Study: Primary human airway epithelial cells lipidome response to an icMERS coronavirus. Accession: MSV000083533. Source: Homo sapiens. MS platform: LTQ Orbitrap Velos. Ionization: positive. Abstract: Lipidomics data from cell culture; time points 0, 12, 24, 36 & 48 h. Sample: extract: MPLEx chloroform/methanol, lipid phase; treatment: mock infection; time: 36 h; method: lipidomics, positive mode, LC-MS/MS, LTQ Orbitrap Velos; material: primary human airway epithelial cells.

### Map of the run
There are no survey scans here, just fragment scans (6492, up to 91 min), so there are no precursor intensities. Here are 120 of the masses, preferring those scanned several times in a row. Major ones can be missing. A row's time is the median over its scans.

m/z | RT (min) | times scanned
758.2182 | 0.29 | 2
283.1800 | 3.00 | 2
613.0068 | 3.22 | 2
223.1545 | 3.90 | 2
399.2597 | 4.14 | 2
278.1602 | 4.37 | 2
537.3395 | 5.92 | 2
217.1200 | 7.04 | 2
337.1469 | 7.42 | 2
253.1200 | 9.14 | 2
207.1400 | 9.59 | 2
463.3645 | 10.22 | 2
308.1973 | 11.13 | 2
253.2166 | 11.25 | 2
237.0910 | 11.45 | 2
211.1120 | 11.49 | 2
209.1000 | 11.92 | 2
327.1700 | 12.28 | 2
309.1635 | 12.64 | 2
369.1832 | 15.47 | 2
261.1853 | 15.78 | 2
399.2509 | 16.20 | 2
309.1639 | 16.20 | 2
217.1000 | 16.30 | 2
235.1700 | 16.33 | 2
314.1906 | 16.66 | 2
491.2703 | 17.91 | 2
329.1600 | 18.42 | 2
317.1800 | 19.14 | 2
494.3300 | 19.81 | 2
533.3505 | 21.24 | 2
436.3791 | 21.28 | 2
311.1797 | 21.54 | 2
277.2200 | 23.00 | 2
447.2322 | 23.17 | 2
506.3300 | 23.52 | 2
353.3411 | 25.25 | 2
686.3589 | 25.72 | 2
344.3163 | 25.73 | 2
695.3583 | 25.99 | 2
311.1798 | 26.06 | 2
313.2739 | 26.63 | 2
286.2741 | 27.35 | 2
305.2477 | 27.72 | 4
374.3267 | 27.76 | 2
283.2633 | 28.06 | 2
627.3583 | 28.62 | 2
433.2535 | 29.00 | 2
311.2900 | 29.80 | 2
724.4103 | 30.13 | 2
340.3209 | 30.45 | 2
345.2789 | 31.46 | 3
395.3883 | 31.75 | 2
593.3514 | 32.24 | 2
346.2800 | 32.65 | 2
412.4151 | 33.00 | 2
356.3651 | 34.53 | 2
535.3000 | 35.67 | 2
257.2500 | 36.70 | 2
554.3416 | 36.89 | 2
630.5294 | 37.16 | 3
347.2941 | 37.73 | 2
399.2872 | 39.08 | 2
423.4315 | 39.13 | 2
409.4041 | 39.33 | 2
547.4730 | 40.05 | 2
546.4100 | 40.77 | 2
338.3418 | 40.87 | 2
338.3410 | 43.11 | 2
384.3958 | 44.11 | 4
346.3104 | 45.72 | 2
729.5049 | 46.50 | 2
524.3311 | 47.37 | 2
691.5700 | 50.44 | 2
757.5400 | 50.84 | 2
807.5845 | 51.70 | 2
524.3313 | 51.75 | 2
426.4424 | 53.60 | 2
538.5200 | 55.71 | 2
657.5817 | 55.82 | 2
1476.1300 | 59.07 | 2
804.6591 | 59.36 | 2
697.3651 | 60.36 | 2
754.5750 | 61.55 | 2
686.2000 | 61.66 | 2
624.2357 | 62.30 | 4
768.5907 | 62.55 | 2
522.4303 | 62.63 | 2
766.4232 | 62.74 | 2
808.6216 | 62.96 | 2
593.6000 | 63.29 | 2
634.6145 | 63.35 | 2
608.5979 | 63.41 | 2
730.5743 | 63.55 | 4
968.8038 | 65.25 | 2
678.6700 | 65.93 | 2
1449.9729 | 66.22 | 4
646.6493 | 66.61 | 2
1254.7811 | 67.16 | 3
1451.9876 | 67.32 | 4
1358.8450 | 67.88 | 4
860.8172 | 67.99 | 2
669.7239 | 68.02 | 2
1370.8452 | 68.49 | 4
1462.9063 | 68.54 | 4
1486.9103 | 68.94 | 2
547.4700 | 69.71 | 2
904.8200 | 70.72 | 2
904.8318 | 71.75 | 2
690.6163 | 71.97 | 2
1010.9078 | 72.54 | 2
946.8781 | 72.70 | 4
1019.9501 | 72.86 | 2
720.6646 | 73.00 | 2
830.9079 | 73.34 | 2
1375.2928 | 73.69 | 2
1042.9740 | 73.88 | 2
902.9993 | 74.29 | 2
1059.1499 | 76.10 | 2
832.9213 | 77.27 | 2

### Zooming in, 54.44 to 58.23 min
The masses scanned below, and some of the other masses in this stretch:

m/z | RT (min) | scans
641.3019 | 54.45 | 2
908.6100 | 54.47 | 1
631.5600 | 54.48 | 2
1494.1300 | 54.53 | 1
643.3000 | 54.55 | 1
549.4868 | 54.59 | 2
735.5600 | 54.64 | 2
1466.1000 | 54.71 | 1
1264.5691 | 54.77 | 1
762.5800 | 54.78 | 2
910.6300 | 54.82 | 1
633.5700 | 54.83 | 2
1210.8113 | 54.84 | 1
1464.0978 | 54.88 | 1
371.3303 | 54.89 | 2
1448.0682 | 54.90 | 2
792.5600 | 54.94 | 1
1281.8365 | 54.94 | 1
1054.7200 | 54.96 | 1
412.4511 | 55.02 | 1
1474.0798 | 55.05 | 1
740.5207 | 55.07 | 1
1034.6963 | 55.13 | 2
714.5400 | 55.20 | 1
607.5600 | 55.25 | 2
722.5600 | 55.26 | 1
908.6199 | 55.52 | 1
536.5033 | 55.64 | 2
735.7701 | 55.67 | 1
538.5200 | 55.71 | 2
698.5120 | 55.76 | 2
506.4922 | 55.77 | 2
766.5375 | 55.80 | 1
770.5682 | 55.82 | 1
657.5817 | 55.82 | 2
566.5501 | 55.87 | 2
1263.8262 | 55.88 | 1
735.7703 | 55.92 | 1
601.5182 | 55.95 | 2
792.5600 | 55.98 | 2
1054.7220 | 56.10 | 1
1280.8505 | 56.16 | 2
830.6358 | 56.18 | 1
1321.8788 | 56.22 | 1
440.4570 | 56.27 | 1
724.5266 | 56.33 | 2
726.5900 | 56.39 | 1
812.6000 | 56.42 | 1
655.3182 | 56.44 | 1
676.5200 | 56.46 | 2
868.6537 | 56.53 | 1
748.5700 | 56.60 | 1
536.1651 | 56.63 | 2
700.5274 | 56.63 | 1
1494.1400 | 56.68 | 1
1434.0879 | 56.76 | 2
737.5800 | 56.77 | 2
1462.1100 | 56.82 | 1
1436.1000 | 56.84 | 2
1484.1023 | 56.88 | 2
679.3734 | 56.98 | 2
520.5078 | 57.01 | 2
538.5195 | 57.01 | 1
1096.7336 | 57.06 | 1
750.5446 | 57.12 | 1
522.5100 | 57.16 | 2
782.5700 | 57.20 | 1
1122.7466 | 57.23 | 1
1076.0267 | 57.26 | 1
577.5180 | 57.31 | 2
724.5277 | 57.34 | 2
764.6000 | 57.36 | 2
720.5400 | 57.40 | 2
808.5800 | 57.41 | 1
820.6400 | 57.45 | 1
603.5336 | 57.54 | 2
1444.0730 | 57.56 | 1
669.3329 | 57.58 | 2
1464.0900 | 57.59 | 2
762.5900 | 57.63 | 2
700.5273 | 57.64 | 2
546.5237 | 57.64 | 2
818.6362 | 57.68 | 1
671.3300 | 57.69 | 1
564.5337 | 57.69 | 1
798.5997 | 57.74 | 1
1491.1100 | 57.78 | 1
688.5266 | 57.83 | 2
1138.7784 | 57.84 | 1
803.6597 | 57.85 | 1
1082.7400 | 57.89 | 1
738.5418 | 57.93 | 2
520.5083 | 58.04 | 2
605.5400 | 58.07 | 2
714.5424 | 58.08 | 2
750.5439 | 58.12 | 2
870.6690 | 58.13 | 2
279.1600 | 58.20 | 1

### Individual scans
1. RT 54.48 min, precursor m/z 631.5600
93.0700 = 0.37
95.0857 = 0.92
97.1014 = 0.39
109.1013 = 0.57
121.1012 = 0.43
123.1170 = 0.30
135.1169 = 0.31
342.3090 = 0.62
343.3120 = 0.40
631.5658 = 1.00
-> Fragments with one fitting formula: 135.1169 C10H15+, 123.1170 C9H15+, 121.1012 C9H13+, 109.1013 C8H13+, 97.1014 C7H13+, 95.0857 C7H11+, 93.0700 C7H9+.

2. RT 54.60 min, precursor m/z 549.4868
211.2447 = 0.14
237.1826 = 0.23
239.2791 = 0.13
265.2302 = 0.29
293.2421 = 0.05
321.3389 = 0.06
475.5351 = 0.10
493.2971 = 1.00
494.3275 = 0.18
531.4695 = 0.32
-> Ion formula C35H65O4+; adduct and structure open. A better scan would help confirm this.

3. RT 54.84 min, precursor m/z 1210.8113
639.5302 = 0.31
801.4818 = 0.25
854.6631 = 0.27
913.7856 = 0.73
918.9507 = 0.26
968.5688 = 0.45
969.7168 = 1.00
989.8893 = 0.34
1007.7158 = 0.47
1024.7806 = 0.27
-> Best ion formula, uncertain: C61H109N11NaO12+.
Peak formulas, by exact mass:
  968.5688 C48H79N7NaO12+

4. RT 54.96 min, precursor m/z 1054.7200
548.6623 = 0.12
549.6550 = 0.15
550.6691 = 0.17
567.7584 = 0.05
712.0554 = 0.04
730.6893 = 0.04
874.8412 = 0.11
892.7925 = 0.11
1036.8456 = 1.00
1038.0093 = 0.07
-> Best ion formula, uncertain: C54H102NO18+. What was isolated is the M+2 isotope of that ion.

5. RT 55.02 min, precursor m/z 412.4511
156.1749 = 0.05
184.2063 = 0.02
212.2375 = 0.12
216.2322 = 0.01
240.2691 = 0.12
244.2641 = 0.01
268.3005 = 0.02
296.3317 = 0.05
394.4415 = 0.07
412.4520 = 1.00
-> C27H58NO+; most likely C27H57NO as [M+H]+. No structure assigned. Likely class: Organonitrogen compounds.
Peak formulas, by exact mass:
  412.4520 precursor
  394.4415 C27H56N+ (H2O lost)
  296.3317 C20H42N+
  268.3005 C18H38N+
  244.2641 C15H34NO+
  240.2691 C16H34N+
  216.2322 C13H30NO+
  212.2375 C14H30N+
  184.2063 C12H26N+
  156.1749 C10H22N+

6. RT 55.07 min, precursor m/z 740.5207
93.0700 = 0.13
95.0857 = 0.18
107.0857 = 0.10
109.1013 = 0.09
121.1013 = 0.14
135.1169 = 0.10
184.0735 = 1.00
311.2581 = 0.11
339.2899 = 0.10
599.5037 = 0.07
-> Ion formula C41H75NO8P+; adduct and structure open. Likely class: Glycerophospholipids.
Peak formulas, by exact mass:
  599.5037 C39H67O4+
  339.2899 C21H39O3+
  311.2581 C19H35O3+
  184.0735 C5H15NO4P+
  135.1169 C10H15+
  121.1013 C9H13+
  109.1013 C8H13+
  107.0857 C8H11+
  95.0857 C7H11+
  93.0700 C7H9+

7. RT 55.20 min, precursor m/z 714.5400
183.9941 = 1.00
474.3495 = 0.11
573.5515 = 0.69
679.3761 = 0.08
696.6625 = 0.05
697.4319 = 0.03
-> Candidate ion formulas, none certain: C40H77NO7P+ 0.20; C38H78NNaO7P+ 0.11.

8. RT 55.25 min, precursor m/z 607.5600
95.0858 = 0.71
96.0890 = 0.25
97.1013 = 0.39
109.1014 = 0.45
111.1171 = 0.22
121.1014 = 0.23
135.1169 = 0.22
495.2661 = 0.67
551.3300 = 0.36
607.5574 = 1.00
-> Fragments with one fitting formula: 135.1169 C10H15+, 121.1014 C9H13+, 111.1171 C8H15+, 109.1014 C8H13+, 97.1013 C7H13+, 95.0858 C7H11+.

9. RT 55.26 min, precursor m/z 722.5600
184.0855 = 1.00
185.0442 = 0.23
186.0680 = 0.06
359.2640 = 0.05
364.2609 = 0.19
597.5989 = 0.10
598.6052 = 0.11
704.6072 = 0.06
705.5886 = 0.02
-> Candidate ion formulas, none certain: C39H82NO6P2+ 0.20.

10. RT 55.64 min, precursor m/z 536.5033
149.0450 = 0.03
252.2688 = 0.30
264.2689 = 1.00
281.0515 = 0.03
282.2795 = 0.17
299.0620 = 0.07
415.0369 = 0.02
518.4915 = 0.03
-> Level 3: Cer 18:1;O2/16:1 | C34H65NO3 | [M+H]+. Double-bond positions are not determined.
Peak formulas, by exact mass:
  282.2795 C18H36NO+
  264.2689 C18H34N+
  252.2688 C17H34N+

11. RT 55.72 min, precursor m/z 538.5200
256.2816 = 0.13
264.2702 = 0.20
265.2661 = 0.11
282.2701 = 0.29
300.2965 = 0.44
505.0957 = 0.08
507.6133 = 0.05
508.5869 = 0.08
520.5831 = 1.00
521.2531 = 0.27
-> Best ion formula, uncertain: C34H68NO3+.

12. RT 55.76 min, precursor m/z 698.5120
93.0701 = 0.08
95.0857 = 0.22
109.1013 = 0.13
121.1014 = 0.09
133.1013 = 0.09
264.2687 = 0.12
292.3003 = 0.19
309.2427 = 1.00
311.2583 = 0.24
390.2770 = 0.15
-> Ion formula C39H73NO7P+; adduct and structure open. Likely class: Glycerophospholipids.
Peak formulas, by exact mass:
  390.2770 C20H41NO4P+
  311.2583 C19H35O3+
  309.2427 C19H33O3+
  292.3003 C20H38N+
  264.2687 C18H34N+
  133.1013 C10H13+
  121.1014 C9H13+
  109.1013 C8H13+
  95.0857 C7H11+
  93.0701 C7H9+

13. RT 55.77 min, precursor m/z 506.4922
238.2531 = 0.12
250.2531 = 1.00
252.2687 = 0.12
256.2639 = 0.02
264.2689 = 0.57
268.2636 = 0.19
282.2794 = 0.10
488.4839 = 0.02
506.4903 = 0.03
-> ceramide; Cer 33:1;O2; C33H65NO3; [M+H-H2O]+.
Peak formulas, by exact mass:
  506.4903 precursor
  282.2794 C18H36NO+
  268.2636 C17H34NO+
  264.2689 C18H34N+
  252.2687 C17H34N+
  250.2531 C17H32N+
  238.2531 C16H32N+

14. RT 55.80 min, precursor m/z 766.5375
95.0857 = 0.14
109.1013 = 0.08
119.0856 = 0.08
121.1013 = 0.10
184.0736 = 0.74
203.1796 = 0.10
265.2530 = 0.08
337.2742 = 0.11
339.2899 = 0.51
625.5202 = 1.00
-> Ion formula C43H77NO8P+; adduct and structure open. Likely class: Glycerophospholipids.
Peak formulas, by exact mass:
  625.5202 C41H69O4+
  339.2899 C21H39O3+
  337.2742 C21H37O3+
  265.2530 C18H33O+
  203.1796 C15H23+
  184.0736 C5H15NO4P+
  121.1013 C9H13+
  119.0856 C9H11+
  109.1013 C8H13+
  95.0857 C7H11+

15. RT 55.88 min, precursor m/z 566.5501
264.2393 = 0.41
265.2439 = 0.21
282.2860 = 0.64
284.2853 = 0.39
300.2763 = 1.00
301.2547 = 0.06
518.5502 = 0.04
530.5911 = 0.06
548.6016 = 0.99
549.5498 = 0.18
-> Best ion formula, uncertain: C36H72NO3+.

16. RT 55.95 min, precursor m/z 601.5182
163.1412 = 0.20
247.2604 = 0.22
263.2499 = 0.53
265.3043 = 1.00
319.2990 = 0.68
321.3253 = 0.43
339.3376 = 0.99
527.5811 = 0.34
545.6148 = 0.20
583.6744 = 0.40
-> Ion formula C39H69O4+; adduct and structure open. A better scan would help confirm this.

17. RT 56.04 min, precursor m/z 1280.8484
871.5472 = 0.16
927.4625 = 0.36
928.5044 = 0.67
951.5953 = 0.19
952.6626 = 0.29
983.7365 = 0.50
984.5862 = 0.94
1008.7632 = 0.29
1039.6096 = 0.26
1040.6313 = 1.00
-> Best ion formula, uncertain: C65H122N3O21+. Another ion of the same compound would help confirm this.
Peak formulas, by exact mass:
  1039.6096 C51H91O21+
  984.5862 C46H86N3O19+
  928.5044 C42H76N2O20+•

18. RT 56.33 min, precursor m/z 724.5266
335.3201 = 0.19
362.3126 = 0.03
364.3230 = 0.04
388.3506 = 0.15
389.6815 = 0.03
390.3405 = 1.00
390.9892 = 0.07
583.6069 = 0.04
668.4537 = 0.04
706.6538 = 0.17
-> Best ion formula, uncertain: C41H75NO7P+.

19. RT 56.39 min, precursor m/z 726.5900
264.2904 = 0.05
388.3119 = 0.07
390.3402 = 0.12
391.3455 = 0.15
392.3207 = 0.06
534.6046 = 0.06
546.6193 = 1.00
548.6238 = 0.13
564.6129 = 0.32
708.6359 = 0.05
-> Ion formula C42H80NO8+; adduct and structure open. A better scan would help confirm this. Much of the strong signal is not assigned to this ion.

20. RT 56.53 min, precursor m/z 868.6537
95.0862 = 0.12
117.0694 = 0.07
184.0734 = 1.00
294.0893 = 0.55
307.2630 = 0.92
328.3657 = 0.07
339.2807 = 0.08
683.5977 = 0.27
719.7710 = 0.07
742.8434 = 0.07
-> Fragments with one fitting formula: 117.0694 C9H9+, 95.0862 C7H11+.

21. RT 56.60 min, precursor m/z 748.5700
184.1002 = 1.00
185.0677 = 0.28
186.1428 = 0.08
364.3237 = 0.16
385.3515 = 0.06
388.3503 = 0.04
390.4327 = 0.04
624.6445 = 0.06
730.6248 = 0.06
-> Best ion formula, uncertain: C44H78NO8+. A better scan would help confirm this. Much of the strong signal is not assigned to this ion.

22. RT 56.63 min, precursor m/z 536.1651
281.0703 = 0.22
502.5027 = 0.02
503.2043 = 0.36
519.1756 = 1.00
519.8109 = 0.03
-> Reads as siloxane background ion. A better scan would help confirm this.

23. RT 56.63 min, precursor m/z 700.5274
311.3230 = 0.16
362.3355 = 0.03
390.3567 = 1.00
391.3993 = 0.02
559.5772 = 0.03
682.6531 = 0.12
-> Probably PE 34:1, C39H76NO8P, as [M+H-H2O]+.
Peak formulas, by exact mass:
  390.3567 C22H48NO4+

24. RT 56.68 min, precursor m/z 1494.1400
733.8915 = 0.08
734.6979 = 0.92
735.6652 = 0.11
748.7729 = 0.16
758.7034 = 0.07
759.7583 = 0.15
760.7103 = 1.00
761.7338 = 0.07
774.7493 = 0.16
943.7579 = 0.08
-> Best ion formula, uncertain: C80H164N2NaO16P2+. Another ion of the same compound would help confirm this. Much of the strong signal is not assigned to this ion.

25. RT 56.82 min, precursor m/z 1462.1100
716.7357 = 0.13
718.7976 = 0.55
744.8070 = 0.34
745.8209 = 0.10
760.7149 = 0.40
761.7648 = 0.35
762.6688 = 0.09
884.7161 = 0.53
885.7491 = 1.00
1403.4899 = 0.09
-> Best ion formula, uncertain: C82H159O16P2+. Much of the strong signal is not assigned to this ion.

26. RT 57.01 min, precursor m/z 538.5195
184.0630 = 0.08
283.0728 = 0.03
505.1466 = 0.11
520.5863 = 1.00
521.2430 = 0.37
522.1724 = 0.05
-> Best ion formula, uncertain: C34H68NO3+. Another ion of the same compound would help confirm this. Much of the strong signal is not assigned to this ion.

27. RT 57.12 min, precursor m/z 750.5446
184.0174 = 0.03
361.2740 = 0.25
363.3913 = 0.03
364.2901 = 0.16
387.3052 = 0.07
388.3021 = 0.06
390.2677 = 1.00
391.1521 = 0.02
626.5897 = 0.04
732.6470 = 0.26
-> Best ion formula, uncertain: C43H77NO7P+. Likely class: Glycerophospholipids.
Peak formulas, by exact mass:
  626.5897 C42H76NO2+
  388.3021 C28H38N+
  387.3052 C29H39+
  361.2740 C23H37O3+

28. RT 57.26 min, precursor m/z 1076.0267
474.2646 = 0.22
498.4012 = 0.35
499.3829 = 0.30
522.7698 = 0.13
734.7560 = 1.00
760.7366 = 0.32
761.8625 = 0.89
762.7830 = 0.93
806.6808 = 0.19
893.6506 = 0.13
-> Best ion formula, uncertain: C68H135N2O6+. Another ion of the same compound would help confirm this.

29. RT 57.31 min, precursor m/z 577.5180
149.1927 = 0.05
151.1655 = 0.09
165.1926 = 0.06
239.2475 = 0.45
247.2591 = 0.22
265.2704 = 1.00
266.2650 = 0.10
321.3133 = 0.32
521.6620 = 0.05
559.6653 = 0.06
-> Ion formula C37H69O4+; adduct and structure open. A better scan would help confirm this.

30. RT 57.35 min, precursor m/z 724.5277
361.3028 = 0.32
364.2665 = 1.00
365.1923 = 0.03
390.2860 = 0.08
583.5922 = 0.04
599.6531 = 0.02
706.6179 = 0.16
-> Ion formula C41H75NO7P+; adduct and structure open. A better scan would help confirm this.

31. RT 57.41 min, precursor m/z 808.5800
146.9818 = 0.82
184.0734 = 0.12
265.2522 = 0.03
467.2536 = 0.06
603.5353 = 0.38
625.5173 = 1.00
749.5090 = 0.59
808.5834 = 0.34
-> Best ion formula, uncertain: C44H84NNaO8P+. Likely class: Glycerophospholipids.
Peak formulas, by exact mass:
  808.5834 precursor
  749.5090 C41H75NaO8P+ (C3H9N lost)
  467.2536 C23H41NaO6P+
  146.9818 C2H5NaO4P+

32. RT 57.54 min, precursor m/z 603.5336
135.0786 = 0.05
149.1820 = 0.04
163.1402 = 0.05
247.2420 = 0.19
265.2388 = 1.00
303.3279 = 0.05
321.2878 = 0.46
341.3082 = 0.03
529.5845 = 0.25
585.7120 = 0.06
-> Ion formula C39H71O4+; adduct and structure open. A better scan would help confirm this.

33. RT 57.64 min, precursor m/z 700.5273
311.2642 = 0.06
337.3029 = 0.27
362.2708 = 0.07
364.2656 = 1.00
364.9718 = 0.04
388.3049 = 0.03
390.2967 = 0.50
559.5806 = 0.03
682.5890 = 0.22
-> Best ion formula, uncertain: C39H75NO7P+. Likely class: Glycerophospholipids.
Peak formulas, by exact mass:
  364.2656 C25H34NO+
  362.2708 C22H36NO3+

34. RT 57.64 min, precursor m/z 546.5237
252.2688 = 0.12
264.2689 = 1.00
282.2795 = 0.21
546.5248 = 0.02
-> Ion formula C36H68NO2+; adduct and structure open. Likely class: Sphingolipids.
Peak formulas, by exact mass:
  546.5248 precursor
  282.2795 C18H36NO+
  264.2689 C18H34N+
  252.2688 C17H34N+

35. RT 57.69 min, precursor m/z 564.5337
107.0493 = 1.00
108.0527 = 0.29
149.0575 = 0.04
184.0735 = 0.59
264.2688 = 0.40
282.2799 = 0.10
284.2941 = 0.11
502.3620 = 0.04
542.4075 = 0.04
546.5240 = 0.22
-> The fragments point to ceramide: Cer 18:1;O2/18:1, C36H69NO3, [M+H]+. Double-bond positions are not determined.
Peak formulas, by exact mass:
  546.5240 C36H68NO2+ (H2O lost)
  284.2941 C18H38NO+
  282.2799 C18H36NO+
  264.2688 C18H34N+
  107.0493 C7H7O+

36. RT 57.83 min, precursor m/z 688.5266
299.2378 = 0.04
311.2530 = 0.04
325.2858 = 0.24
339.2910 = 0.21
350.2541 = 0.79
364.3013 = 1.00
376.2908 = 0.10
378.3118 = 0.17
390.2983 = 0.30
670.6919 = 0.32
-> C38H75NO7P+; most likely C38H74NO7P as [M+H]+. No structure assigned.

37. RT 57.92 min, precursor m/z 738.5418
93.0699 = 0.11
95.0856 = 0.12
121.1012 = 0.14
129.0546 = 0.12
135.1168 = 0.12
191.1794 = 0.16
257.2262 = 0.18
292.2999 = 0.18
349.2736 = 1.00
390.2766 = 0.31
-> C42H77NO7P+; most likely C42H76NO7P as [M+H]+. No structure assigned. Likely class: Glycerophospholipids.
Peak formulas, by exact mass:
  390.2766 C20H41NO4P+
  349.2736 C22H37O3+
  292.2999 C20H38N+
  257.2262 C19H29+
  191.1794 C14H23+
  135.1168 C10H15+
  129.0546 C6H9O3+
  121.1012 C9H13+
  95.0856 C7H11+
  93.0699 C7H9+

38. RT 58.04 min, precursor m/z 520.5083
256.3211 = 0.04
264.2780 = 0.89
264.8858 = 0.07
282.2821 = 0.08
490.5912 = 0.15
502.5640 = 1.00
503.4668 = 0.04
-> Ion formula C34H66NO2+; adduct and structure open. A better scan would help confirm this. Much of the strong signal is not assigned to this ion.

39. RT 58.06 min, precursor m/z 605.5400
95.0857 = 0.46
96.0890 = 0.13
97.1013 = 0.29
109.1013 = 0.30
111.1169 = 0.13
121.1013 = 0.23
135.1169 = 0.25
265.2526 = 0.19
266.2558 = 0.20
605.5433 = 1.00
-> Fragments with one fitting formula: 135.1169 C10H15+, 121.1013 C9H13+, 111.1169 C8H15+, 109.1013 C8H13+, 97.1013 C7H13+, 95.0857 C7H11+.

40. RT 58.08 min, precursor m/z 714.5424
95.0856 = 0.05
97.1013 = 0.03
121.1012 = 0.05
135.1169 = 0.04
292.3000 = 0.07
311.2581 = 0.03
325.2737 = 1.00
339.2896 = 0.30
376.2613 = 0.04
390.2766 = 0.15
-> C40H77NO7P+; most likely C40H76NO7P as [M+H]+. No structure assigned. Likely class: Glycerophospholipids.
Peak formulas, by exact mass:
  390.2766 C20H41NO4P+
  376.2613 C19H39NO4P+
  339.2896 C21H39O3+
  325.2737 C20H37O3+
  292.3000 C20H38N+
  135.1169 C10H15+
  121.1012 C9H13+
  95.0856 C7H11+

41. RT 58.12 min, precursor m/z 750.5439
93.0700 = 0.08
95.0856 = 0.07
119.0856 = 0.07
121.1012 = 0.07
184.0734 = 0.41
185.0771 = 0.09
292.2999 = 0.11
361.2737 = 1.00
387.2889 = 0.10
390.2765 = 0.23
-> C43H77NO7P+; most likely C43H76NO7P as [M+H]+. No structure assigned. Likely class: Glycerophospholipids.
Peak formulas, by exact mass:
  390.2765 C20H41NO4P+
  387.2889 C25H39O3+
  361.2737 C23H37O3+
  292.2999 C20H38N+
  184.0734 C5H15NO4P+
  121.1012 C9H13+
  119.0856 C9H11+
  95.0856 C7H11+
  93.0700 C7H9+

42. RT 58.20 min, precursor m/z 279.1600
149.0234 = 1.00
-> Best ion formula, uncertain: C16H23O4+.
Candidates for C16H22O4 [M+H]+, with the chance of each:
  Dibutyl phthalate, CCCCOC(=O)c1ccccc1C(=O)OCCCC: 23%
  Octyl hydrogen phthalate, CCCCCCCCOC(=O)c1ccccc1C(=O)O: 3%
  Diisobutyl phthalate, CC(C)COC(=O)c1ccccc1C(=O)OCC(C)C: 3%
  not listed: 71%
Peak formulas, by exact mass:
  149.0234 C8H5O3+

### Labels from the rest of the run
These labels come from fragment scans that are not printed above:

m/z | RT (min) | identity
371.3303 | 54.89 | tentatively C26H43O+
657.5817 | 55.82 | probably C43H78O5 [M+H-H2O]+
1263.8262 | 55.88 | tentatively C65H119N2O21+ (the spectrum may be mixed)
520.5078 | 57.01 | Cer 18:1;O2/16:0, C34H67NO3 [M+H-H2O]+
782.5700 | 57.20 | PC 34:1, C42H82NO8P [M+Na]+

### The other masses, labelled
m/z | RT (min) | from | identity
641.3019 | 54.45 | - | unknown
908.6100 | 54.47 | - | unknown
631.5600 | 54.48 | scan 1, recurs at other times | unknown (perhaps background, or a peak's tail)
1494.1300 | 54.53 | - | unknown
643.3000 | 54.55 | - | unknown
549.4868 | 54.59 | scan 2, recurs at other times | probably C35H65O4+ (perhaps background, or a peak's tail)
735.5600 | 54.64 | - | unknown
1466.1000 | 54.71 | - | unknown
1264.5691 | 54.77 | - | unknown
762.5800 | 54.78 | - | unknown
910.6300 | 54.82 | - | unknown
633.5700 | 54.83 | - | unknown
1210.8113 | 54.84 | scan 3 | tentatively C61H109N11NaO12+
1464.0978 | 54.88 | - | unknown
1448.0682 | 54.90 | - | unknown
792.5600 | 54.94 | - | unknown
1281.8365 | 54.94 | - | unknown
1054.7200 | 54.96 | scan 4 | perhaps an isotope peak of C54H102NO18+
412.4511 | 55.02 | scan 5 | probably C27H57NO [M+H]+
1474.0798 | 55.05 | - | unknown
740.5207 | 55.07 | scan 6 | C41H75NO8P+
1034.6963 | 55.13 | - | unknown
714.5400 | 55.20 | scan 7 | unknown
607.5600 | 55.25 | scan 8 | unknown
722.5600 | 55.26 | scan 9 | unknown
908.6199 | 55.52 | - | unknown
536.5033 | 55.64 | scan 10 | Cer 18:1;O2/16:1, C34H65NO3 [M+H]+
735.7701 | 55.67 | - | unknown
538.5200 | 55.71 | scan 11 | tentatively C34H68NO3+
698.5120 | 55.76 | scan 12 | C39H73NO7P+
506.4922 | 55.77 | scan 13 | Cer 33:1;O2, C33H65NO3 [M+H-H2O]+
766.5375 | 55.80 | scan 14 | C43H77NO8P+
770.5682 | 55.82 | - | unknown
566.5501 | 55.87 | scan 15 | tentatively C36H72NO3+
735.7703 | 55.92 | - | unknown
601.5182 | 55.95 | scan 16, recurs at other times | probably C39H69O4+ (perhaps background, or a peak's tail)
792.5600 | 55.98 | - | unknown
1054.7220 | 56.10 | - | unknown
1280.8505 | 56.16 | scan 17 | tentatively C65H122N3O21+
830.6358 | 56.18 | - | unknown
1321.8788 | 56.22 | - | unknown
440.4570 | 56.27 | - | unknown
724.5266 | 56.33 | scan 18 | tentatively C41H75NO7P+
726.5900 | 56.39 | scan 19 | probably C42H80NO8+ (the spectrum may be mixed)
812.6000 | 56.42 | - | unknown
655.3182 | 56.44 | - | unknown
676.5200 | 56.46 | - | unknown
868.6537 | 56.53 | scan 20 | unknown
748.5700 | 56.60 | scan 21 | tentatively C44H78NO8+ (the spectrum may be mixed)
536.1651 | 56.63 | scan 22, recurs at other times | probably a siloxane background ion (perhaps background, or a peak's tail)
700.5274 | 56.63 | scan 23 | likely PE 34:1, C39H76NO8P [M+H-H2O]+
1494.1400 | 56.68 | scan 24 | tentatively C80H164N2NaO16P2+ (the spectrum may be mixed)
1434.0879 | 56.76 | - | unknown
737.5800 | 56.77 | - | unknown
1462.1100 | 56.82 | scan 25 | tentatively C82H159O16P2+ (the spectrum may be mixed)
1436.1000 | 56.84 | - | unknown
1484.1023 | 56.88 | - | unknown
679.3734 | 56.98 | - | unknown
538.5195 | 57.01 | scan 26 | tentatively C34H68NO3+ (the spectrum may be mixed)
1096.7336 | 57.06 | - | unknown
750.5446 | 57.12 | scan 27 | tentatively C43H77NO7P+
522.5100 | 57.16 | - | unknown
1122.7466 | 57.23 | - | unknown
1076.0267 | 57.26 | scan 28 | tentatively C68H135N2O6+
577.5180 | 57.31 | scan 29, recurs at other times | probably C37H69O4+ (perhaps background, or a peak's tail)
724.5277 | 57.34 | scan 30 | probably C41H75NO7P+
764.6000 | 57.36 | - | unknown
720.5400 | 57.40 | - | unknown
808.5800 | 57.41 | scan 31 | tentatively C44H84NNaO8P+
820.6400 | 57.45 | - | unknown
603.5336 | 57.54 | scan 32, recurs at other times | probably C39H71O4+ (perhaps background, or a peak's tail)
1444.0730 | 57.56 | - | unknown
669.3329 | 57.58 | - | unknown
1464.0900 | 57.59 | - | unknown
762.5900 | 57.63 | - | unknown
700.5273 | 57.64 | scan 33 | tentatively C39H75NO7P+
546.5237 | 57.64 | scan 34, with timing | probably [M+H-H2O]+ of the molecule that gives 564.5337 (Cer 18:1;O2/18:1)
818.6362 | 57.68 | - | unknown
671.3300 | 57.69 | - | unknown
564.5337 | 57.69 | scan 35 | Cer 18:1;O2/18:1, C36H69NO3 [M+H]+
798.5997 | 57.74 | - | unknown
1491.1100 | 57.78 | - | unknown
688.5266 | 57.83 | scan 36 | probably C38H74NO7P [M+H]+
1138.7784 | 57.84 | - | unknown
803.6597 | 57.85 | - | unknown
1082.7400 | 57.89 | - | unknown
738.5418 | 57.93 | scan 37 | probably C42H76NO7P [M+H]+
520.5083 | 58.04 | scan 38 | probably C34H66NO2+ (the spectrum may be mixed)
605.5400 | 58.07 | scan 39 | unknown
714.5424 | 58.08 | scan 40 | probably C40H76NO7P [M+H]+
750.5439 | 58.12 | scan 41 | probably C43H76NO7P [M+H]+
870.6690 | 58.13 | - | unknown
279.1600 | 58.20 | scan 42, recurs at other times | tentatively C16H23O4+ (perhaps background, or a peak's tail)

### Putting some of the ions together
- At 57.69 min, 2 masses probably come from one molecule, Cer 18:1;O2/18:1 (C36H69NO3): 564.5337 [M+H]+ and 546.5237 [M+H-H2O]+.